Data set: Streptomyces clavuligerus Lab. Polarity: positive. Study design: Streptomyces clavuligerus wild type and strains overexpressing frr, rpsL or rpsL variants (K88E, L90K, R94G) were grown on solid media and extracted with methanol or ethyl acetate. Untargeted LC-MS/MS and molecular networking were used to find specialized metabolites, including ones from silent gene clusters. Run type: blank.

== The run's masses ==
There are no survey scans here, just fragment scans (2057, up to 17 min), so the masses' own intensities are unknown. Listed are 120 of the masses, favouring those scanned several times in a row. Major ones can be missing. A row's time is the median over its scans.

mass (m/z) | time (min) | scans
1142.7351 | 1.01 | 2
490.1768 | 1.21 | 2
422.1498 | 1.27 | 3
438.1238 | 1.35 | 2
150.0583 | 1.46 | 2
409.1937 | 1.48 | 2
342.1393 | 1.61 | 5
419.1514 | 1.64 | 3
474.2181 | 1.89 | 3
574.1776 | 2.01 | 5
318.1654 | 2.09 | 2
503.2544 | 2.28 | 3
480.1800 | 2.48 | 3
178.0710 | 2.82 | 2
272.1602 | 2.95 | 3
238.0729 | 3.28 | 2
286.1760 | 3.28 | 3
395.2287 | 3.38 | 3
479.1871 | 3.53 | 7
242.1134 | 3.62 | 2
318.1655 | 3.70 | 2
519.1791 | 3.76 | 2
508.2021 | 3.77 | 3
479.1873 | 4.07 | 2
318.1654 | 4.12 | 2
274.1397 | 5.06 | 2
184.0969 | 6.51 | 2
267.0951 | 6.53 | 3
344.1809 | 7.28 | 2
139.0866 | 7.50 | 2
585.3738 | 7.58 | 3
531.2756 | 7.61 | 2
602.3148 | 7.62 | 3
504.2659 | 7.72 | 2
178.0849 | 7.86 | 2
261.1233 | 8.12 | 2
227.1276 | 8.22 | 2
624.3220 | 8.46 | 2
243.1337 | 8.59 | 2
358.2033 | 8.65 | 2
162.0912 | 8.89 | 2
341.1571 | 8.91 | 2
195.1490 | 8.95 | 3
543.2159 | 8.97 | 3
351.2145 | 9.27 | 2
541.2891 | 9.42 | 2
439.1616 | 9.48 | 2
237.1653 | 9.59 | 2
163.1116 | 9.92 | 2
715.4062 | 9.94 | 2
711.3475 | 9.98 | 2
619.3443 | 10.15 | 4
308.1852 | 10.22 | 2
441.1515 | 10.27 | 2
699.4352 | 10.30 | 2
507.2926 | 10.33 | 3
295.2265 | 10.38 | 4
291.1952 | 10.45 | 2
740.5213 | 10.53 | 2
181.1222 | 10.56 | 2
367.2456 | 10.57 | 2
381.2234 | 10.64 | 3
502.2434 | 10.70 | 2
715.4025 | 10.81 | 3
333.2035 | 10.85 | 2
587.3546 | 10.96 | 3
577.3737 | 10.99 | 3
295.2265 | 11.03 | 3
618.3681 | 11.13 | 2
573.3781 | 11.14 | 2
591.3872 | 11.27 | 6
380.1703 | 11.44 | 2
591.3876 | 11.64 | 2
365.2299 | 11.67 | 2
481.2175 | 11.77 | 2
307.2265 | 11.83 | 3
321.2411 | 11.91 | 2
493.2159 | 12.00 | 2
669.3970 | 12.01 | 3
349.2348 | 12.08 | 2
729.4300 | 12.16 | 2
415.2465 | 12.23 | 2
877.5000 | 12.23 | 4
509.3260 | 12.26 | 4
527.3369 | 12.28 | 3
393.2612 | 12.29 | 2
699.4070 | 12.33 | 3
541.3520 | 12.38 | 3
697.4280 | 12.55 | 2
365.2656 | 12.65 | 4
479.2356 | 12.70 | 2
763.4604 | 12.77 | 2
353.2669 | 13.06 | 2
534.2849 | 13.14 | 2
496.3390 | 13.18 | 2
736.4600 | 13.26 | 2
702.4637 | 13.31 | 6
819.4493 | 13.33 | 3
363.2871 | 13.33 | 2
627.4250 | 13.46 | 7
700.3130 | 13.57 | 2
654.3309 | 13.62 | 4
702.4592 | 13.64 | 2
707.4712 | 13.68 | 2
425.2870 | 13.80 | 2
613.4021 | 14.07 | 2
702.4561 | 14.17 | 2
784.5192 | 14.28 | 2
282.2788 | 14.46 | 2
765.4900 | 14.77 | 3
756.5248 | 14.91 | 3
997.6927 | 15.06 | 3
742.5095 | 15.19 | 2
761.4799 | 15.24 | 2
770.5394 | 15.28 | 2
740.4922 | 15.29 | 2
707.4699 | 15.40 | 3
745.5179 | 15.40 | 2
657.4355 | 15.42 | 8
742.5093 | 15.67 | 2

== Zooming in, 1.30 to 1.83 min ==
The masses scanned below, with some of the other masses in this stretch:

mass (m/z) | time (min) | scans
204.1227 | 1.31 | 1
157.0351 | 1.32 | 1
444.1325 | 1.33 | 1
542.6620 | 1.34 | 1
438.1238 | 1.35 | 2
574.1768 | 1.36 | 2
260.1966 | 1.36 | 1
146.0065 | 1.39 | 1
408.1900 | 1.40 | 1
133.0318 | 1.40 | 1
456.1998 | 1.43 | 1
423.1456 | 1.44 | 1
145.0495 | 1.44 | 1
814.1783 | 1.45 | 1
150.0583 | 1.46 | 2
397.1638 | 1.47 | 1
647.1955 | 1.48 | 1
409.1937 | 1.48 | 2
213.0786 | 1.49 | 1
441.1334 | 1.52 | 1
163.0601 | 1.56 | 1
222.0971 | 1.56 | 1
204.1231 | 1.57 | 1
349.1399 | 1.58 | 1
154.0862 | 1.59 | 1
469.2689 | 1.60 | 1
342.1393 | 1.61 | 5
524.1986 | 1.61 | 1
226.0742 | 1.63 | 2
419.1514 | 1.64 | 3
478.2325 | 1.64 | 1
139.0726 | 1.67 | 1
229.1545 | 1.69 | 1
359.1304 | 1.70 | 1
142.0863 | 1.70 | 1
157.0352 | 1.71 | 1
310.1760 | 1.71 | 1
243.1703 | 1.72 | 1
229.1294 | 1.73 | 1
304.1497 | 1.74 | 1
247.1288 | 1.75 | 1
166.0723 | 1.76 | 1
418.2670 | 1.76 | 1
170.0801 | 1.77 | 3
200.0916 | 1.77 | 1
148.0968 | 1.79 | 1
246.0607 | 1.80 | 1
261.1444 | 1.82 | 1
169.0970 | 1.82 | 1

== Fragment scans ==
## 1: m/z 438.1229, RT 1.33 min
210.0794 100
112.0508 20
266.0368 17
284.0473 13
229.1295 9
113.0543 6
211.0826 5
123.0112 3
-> By mass alone: 112.0508 C4H6N3O+. Tentative formulas, best first: C21H20N5O4S+, score 0.37.

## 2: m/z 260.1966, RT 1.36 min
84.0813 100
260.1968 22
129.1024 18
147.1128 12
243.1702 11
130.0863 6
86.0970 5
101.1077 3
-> Putatively H-Lys-Leu-OH (C12H25N3O3, [M+H]+): CC(C)CC(NC(=O)C(N)CCCCN)C(=O)O No standard was run, so an isomer is possible. (Organic acids and derivatives / Carboxylic acids and derivatives).
Peak assignments:
- 260.1968 precursor
- 243.1702 C12H23N2O3+ loss of NH3
- 147.1128 C6H15N2O2+
- 130.0863 C6H12NO2+
- 129.1024 C6H13N2O+
- 101.1077 C5H13N2+
- 86.0970 C5H12N+
- 84.0813 C5H10N+

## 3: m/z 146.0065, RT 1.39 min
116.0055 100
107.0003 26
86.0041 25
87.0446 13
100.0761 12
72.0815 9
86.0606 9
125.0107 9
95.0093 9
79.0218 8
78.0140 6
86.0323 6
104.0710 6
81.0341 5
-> Not annotated.

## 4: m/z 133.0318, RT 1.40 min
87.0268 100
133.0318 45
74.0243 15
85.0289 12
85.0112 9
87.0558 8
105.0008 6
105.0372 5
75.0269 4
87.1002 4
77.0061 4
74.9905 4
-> Likely formula C5H8O2S ([M+H]+, ion C5H9O2S+). Confidence 0.89.
Peak assignments:
- 133.0318 precursor
- 105.0372 C4H9OS+ loss of CO
- 105.0008 C3H5O2S+ loss of C2H4
- 87.0268 C4H7S+ loss of CH2O2
- 85.0289 C4H5O2+ loss of CH4S
- 85.0112 C4H5S+ loss of CH4O2
Structure candidates for C5H8O2S [M+H]+, most likely first:
- 3-methylsulfanyloxolan-2-one, CSC1CCOC1=O 0.31
- something else 0.69

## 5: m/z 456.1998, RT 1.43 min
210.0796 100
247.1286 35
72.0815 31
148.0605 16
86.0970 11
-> By mass alone: 86.0970 C5H12N+, 72.0815 C4H10N+.

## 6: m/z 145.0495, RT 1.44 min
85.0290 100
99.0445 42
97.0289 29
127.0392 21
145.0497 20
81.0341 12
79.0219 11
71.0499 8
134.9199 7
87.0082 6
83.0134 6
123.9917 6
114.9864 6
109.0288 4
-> Composition C6H9O4+; not identified further. Confidence 1.00.
Peak assignments:
- 145.0497 precursor
- 127.0392 C6H7O3+ loss of H2O
- 109.0288 C6H5O2+ loss of 2 H2O
- 99.0445 C5H7O2+ loss of CH2O2
- 97.0289 C5H5O2+ loss of CH4O2
- 87.0082 C3H3O3+ loss of C3H6O
- 85.0290 C4H5O2+ loss of C2H4O2
- 83.0134 C4H3O2+ loss of C2H6O2
- 81.0341 C5H5O+ loss of CH2O2 + H2O
- 71.0499 C4H7O+ loss of C2H2O3

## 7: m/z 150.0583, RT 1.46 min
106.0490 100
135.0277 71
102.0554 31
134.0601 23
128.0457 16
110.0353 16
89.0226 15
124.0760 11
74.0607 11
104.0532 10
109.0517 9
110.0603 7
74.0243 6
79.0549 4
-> Ion formula probably C5H12NO2S+. Much of the strong signal is not assigned to this ion.

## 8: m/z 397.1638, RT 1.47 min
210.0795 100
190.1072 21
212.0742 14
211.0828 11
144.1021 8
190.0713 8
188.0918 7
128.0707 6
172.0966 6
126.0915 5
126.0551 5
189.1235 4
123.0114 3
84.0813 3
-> By mass alone: 144.1021 C7H14NO2+, 128.0707 C6H10NO2+, 126.0915 C7H12NO+. Tentative formulas, best first: C15H29N2O8S+, score 0.30.

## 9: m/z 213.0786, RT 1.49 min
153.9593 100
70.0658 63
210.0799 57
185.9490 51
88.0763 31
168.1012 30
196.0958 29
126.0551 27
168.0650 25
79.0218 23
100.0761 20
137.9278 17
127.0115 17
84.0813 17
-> By mass alone: 100.0761 C5H10NO+, 84.0813 C5H10N+, 70.0658 C4H8N+. Possible markers: 84.0813 (lysine or pipecolate immonium), 70.0658 (proline immonium).

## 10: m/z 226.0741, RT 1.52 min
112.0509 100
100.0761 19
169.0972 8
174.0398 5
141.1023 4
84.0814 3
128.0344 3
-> By mass alone: 112.0509 C4H6N3O+, 100.0761 C5H10NO+. Tentative formulas, best first: C10H13ClN3O+, score 0.38.

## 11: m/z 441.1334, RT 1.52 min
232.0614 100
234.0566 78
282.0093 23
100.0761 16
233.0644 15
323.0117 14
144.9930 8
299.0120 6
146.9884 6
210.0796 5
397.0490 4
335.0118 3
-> Ion formula probably C14H30N2NaO8S2+. Confidence 0.86. Likely class: Oxazinanes.
Peak assignments:
- 210.0796 C7H16NO4S+
- 144.9930 C3H6NaO3S+
- 100.0761 C5H10NO+

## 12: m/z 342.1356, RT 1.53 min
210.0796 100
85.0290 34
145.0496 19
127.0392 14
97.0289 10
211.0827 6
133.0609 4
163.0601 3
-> By mass alone: 127.0392 C6H7O3+, 97.0289 C5H5O2+, 85.0290 C4H5O2+. Tentative formulas, best first: C16H24NO5S+, score 0.17.

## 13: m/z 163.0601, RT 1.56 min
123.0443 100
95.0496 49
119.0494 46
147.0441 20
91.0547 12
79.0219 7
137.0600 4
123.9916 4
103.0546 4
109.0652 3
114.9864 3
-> Ion formula probably C6H11O5+. Another ion of the same compound would help confirm this. Much of the strong signal is not assigned to this ion.

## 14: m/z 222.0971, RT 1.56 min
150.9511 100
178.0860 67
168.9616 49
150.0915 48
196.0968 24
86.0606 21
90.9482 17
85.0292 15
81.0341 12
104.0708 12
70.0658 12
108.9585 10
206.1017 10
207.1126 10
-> Ion formula probably C8H16NO6+. Much of the strong signal is not assigned to this ion.

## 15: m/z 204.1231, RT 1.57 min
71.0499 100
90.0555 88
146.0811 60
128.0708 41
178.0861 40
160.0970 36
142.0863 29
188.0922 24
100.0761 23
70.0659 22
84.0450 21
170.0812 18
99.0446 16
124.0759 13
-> Composition C9H18NO4+; not identified further. Confidence 1.00.
Peak assignments:
- 188.0922 C8H14NO4+ loss of CH4
- 170.0812 C8H12NO3+
- 160.0970 C7H14NO3+ loss of C2H4O
- 146.0811 C6H12NO3+ loss of C3H6O
- 142.0863 C7H12NO2+ loss of C2H6O2
- 128.0708 C6H10NO2+ loss of C3H8O2
- 124.0759 C7H10NO+
- 100.0761 C5H10NO+
- 99.0446 C5H7O2+
- 90.0555 C3H8NO2+
- 84.0450 C4H6NO+
- 71.0499 C4H7O+
- 70.0659 C4H8N+

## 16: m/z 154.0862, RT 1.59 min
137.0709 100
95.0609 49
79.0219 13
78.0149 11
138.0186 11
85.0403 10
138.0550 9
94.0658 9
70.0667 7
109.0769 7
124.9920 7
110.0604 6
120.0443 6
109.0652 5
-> Ion formula probably C8H12NO2+. Much of the strong signal is not assigned to this ion.

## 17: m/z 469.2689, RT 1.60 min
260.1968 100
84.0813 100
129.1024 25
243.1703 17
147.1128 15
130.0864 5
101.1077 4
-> By mass alone: 147.1128 C6H15N2O2+, 130.0864 C6H12NO2+, 129.1024 C6H13N2O+, 84.0813 C5H10N+. Possible markers: 84.0813 (lysine or pipecolate immonium).

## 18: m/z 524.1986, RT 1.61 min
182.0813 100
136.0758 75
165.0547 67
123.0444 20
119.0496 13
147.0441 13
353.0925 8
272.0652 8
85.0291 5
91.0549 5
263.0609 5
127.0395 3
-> By mass alone: 136.0758 C8H10NO+, 123.0444 C7H7O2+. Possible markers: 136.0758 (tyrosine immonium).

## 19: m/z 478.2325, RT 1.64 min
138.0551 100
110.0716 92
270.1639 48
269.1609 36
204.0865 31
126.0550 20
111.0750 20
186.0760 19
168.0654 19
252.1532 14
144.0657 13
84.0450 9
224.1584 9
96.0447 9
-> By mass alone: 144.0657 C6H10NO3+, 138.0551 C7H8NO2+, 126.0550 C6H8NO2+, 110.0716 C5H8N3+, 96.0447 C5H6NO+, 84.0450 C4H6NO+. Possible markers: 110.0716 (histidine immonium).

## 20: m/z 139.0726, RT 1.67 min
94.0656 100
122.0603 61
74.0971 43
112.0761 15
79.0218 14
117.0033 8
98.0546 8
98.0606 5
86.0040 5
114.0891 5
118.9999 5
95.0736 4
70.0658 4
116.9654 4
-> Ion formula probably C4H7N6+. This spectrum alone may not be enough to confirm it. Much of the strong signal is not assigned to this ion.

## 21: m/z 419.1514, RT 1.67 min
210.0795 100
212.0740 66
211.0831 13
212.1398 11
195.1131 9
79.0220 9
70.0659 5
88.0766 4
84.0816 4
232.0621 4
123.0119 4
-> Composition C14H31N2O8S2+; not identified further. Confidence 0.97. Likely class: Oxazinanes.
Peak assignments:
- 212.0740 C10H14NO2S+
- 210.0795 C7H16NO4S+
- 195.1131 C10H15N2O2+
- 88.0766 C4H10NO+
- 79.0220 C2H7OS+
- 70.0659 C4H8N+

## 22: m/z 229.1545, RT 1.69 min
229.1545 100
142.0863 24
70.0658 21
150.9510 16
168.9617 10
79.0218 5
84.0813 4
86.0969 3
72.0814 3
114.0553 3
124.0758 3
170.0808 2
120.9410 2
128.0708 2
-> Ion formula probably C11H21N2O3+. Confidence 0.68.
Peak assignments:
- 229.1545 precursor
- 170.0808 C8H12NO3+ loss of C3H9N
- 142.0863 C7H12NO2+ loss of C4H9NO
- 128.0708 C6H10NO2+
- 124.0758 C7H10NO+
- 114.0553 C5H8NO2+
- 86.0969 C5H12N+
- 84.0813 C5H10N+
- 72.0814 C4H10N+
- 70.0658 C4H8N+

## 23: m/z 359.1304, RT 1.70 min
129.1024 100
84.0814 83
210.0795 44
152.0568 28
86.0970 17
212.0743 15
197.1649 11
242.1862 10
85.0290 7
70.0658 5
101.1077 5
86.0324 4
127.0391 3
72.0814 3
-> By mass alone: 129.1024 C6H13N2O+, 101.1077 C5H13N2+, 86.0970 C5H12N+, 85.0290 C4H5O2+, 84.0814 C5H10N+, 70.0658 C4H8N+. Possible markers: 86.0970 (leucine or isoleucine immonium), 84.0814 (lysine or pipecolate immonium). Tentative formulas, best first: C12H27N2O6S2+, score 0.44.

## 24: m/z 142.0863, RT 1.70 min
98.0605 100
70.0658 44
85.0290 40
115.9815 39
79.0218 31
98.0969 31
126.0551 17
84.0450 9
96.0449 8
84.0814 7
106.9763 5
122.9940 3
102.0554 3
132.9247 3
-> Ion formula probably C7H12NO2+. Confidence 0.86.
Peak assignments:
- 126.0551 C6H8NO2+ loss of CH4
- 98.0969 C6H12N+ loss of CO2
- 98.0605 C5H8NO+ loss of C2H4O
- 96.0449 C5H6NO+ loss of C2H6O
- 85.0290 C4H5O2+ loss of C3H7N
- 84.0814 C5H10N+ loss of C2H2O2
- 84.0450 C4H6NO+ loss of C3H6O
- 70.0658 C4H8N+ loss of C3H4O2

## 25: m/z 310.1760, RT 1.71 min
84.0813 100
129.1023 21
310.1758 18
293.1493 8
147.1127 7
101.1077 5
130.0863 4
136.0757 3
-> Tentatively H-Lys-Tyr-OH, NCCCCC(N)C(=O)NC(Cc1ccc(O)cc1)C(=O)O or a related isomer (C15H23N3O4, [M+H]+). Confidence 0.58. Likely class: Carboxylic acids and derivatives.
Peak assignments:
- 310.1758 precursor
- 293.1493 C15H21N2O4+ loss of NH3
- 147.1127 C6H15N2O2+
- 129.1023 C6H13N2O+
- 101.1077 C5H13N2+
- 84.0813 C5H10N+

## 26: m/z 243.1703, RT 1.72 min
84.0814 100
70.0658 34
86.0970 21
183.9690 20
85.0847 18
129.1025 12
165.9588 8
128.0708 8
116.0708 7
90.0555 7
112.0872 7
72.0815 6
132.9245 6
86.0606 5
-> Likely formula C12H22N2O3 ([M+H]+, ion C12H23N2O3+). Confidence 0.79. Likely class: Carboxylic acids and derivatives.
Peak assignments:
- 129.1025 C6H13N2O+
- 128.0708 C6H10NO2+
- 116.0708 C5H10NO2+
- 90.0555 C3H8NO2+
- 86.0970 C5H12N+
- 86.0606 C4H8NO+
- 84.0814 C5H10N+
- 72.0815 C4H10N+
- 70.0658 C4H8N+

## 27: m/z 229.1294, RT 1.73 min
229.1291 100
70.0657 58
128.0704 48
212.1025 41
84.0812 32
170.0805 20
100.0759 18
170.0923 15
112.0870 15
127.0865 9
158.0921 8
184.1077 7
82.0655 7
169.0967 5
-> Likely formula C9H16N4O3 ([M+H]+, ion C9H17N4O3+). Confidence 0.77. Likely class: Carboxylic acids and derivatives.
Peak assignments:
- 229.1291 precursor
- 212.1025 C9H14N3O3+ loss of NH3
- 184.1077 C8H14N3O2+ loss of CH3NO
- 170.0923 C7H12N3O2+ loss of C2H5NO
- 169.0967 C8H13N2O2+ loss of CH4N2O
- 158.0921 C6H12N3O2+ loss of C3H5NO
- 128.0704 C6H10NO2+
- 127.0865 C6H11N2O+
- 112.0870 C5H10N3+
- 100.0759 C5H10NO+
- 84.0812 C5H10N+
- 82.0655 C5H8N+
- 70.0657 C4H8N+

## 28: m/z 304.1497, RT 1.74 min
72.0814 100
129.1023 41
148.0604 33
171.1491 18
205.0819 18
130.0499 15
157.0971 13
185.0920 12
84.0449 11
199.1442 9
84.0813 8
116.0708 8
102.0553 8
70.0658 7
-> Tentatively Val-Gly-Glu, CC(C)C(N)C(=O)NCC(=O)NC(CCC(=O)O)C(=O)O or a related isomer (C12H21N3O6, [M+H]+). Confidence 0.52.
Peak assignments:
- 205.0819 C7H13N2O5+ loss of C5H9NO
- 199.1442 C10H19N2O2+
- 185.0920 C8H13N2O3+
- 171.1491 C9H19N2O+
- 157.0971 C7H13N2O2+
- 148.0604 C5H10NO4+
- 130.0499 C5H8NO3+
- 129.1023 C6H13N2O+
- 116.0708 C5H10NO2+
- 102.0553 C4H8NO2+
- 84.0813 C5H10N+
- 84.0449 C4H6NO+
- 72.0814 C4H10N+
- 70.0658 C4H8N+
Structure candidates for C12H21N3O6 [M+H]+, most likely first:
- Val-Gly-Glu, CC(C)C(N)C(=O)NCC(=O)NC(CCC(=O)O)C(=O)O 0.43
- Gly-Val-Glu, CC(C)C(NC(=O)CN)C(=O)NC(CCC(=O)O)C(=O)O 0.03
- something else 0.54

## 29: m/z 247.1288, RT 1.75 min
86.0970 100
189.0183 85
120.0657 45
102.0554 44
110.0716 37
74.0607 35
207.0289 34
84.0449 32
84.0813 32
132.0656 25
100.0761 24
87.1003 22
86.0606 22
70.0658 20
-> Likely formula C10H18N2O5 ([M+H]+, ion C10H19N2O5+). Confidence 0.79. Likely class: Carboxylic acids and derivatives.
Peak assignments:
- 132.0656 C5H10NO3+
- 120.0657 C4H10NO3+
- 102.0554 C4H8NO2+
- 100.0761 C5H10NO+
- 86.0970 C5H12N+
- 86.0606 C4H8NO+
- 84.0813 C5H10N+
- 84.0449 C4H6NO+
- 74.0607 C3H8NO+
- 70.0658 C4H8N+

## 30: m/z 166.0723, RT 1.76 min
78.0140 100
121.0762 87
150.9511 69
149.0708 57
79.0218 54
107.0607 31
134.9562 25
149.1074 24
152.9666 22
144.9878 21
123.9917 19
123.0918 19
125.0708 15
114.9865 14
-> Ion formula probably C6H8N5O+. This spectrum alone may not be enough to confirm it. Much of the strong signal is not assigned to this ion.

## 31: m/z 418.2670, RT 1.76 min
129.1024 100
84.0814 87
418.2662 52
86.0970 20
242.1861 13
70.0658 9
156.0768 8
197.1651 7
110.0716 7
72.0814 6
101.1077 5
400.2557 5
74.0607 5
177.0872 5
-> Likely formula C18H35N5O6 ([M+H]+, ion C18H36N5O6+). Confidence 1.00. Likely class: Polypeptides.
Peak assignments:
- 418.2662 precursor
- 400.2557 C18H34N5O5+ loss of H2O
- 242.1861 C12H24N3O2+
- 197.1651 C11H21N2O+
- 177.0872 C6H13N2O4+
- 156.0768 C6H10N3O2+
- 129.1024 C6H13N2O+
- 110.0716 C5H8N3+
- 101.1077 C5H13N2+
- 86.0970 C5H12N+
- 84.0814 C5H10N+
- 74.0607 C3H8NO+
- 72.0814 C4H10N+
- 70.0658 C4H8N+

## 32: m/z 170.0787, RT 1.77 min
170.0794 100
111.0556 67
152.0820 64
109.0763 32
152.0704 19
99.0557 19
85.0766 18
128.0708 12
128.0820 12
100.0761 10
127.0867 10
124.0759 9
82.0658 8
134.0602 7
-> By mass alone: 128.0820 C5H10N3O+, 128.0708 C6H10NO2+, 111.0556 C5H7N2O+, 100.0761 C5H10NO+, 99.0557 C4H7N2O+.

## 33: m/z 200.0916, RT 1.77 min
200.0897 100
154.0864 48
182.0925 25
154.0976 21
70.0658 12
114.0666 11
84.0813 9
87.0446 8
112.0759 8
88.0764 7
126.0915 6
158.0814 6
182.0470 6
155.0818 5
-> Losses from the precursor: C2H2O to 158.0814, CH2O2 to 154.0864, C2H2O3 to 126.0915. By mass alone: 158.0814 C7H12NO3+, 155.0818 C7H11N2O2+, 154.0976 C7H12N3O+, 154.0864 C8H12NO2+, 126.0915 C7H12NO+, 112.0759 C6H10NO+, 88.0764 C4H10NO+, 87.0446 C4H7O2+, 84.0813 C5H10N+, 70.0658 C4H8N+. Possible markers: 84.0813 (lysine or pipecolate immonium), 70.0658 (proline immonium).

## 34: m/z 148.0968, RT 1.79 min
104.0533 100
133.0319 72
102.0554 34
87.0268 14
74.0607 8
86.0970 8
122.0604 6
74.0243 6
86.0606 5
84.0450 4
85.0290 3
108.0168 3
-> Composition C6H14NO3+; not identified further. Much of the strong signal is not assigned to this ion.

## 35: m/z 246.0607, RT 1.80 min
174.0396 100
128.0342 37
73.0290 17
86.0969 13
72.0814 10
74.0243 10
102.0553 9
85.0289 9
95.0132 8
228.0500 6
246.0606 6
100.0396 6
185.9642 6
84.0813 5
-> Composition C9H12NO7+; not identified further. Confidence 0.99.
Peak assignments:
- 246.0606 precursor
- 228.0500 C9H10NO6+ loss of H2O
- 174.0396 C6H8NO5+ loss of C3H4O2
- 128.0342 C5H6NO3+
- 102.0553 C4H8NO2+
- 100.0396 C4H6NO2+
- 95.0132 C5H3O2+
- 85.0289 C4H5O2+
- 84.0813 C5H10N+
- 74.0243 C2H4NO2+
- 73.0290 C3H5O2+

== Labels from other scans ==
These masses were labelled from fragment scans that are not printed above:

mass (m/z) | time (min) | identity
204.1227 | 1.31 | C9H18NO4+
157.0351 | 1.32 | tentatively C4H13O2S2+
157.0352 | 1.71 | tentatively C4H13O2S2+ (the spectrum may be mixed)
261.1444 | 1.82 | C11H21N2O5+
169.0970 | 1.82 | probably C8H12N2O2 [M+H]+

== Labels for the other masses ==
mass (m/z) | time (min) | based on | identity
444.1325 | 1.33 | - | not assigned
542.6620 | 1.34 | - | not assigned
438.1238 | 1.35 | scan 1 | not assigned
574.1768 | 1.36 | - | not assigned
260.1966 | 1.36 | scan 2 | putatively H-Lys-Leu-OH or an isomer, C12H25N3O3 [M+H]+
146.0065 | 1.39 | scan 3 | not assigned
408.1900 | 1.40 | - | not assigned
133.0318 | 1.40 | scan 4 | probably C5H8O2S [M+H]+
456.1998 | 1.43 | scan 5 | not assigned
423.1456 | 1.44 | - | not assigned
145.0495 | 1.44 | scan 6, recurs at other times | C6H9O4+ (perhaps background, or a peak's tail)
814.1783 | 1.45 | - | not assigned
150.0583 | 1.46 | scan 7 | tentatively C5H12NO2S+ (the spectrum may be mixed)
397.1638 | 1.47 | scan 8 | not assigned
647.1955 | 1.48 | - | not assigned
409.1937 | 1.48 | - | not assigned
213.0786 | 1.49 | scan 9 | not assigned
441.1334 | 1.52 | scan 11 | tentatively C14H30N2NaO8S2+
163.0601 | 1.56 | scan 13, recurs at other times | tentatively C6H11O5+ (the spectrum may be mixed) (perhaps background, or a peak's tail)
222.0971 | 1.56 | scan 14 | tentatively C8H16NO6+ (the spectrum may be mixed)
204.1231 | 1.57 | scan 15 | C9H18NO4+
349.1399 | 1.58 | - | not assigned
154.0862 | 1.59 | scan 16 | tentatively C8H12NO2+ (the spectrum may be mixed)
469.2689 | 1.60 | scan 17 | not assigned
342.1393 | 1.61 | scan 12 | not assigned
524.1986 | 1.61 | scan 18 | not assigned
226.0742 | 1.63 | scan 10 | not assigned
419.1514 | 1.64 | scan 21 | C14H31N2O8S2+
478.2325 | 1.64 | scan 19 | not assigned
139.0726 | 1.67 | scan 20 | tentatively C4H7N6+ (the spectrum may be mixed)
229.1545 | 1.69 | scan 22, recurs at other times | tentatively C11H21N2O3+ (perhaps background, or a peak's tail)
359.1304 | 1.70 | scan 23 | not assigned
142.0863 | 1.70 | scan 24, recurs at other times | tentatively C7H12NO2+ (perhaps background, or a peak's tail)
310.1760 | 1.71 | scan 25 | tentatively H-Lys-Tyr-OH or an isomer, C15H23N3O4 [M+H]+
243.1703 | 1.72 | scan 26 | probably C12H22N2O3 [M+H]+
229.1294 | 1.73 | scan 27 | probably C9H16N4O3 [M+H]+
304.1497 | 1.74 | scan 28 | tentatively Val-Gly-Glu or an isomer, C12H21N3O6 [M+H]+
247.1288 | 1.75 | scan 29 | probably C10H18N2O5 [M+H]+
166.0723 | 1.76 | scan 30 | tentatively C6H8N5O+ (the spectrum may be mixed)
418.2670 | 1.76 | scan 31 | probably C18H35N5O6 [M+H]+
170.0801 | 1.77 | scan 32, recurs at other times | not assigned (perhaps background, or a peak's tail)
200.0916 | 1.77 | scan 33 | not assigned
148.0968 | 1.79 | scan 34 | probably C6H14NO3+ (the spectrum may be mixed)
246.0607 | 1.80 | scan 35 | C9H12NO7+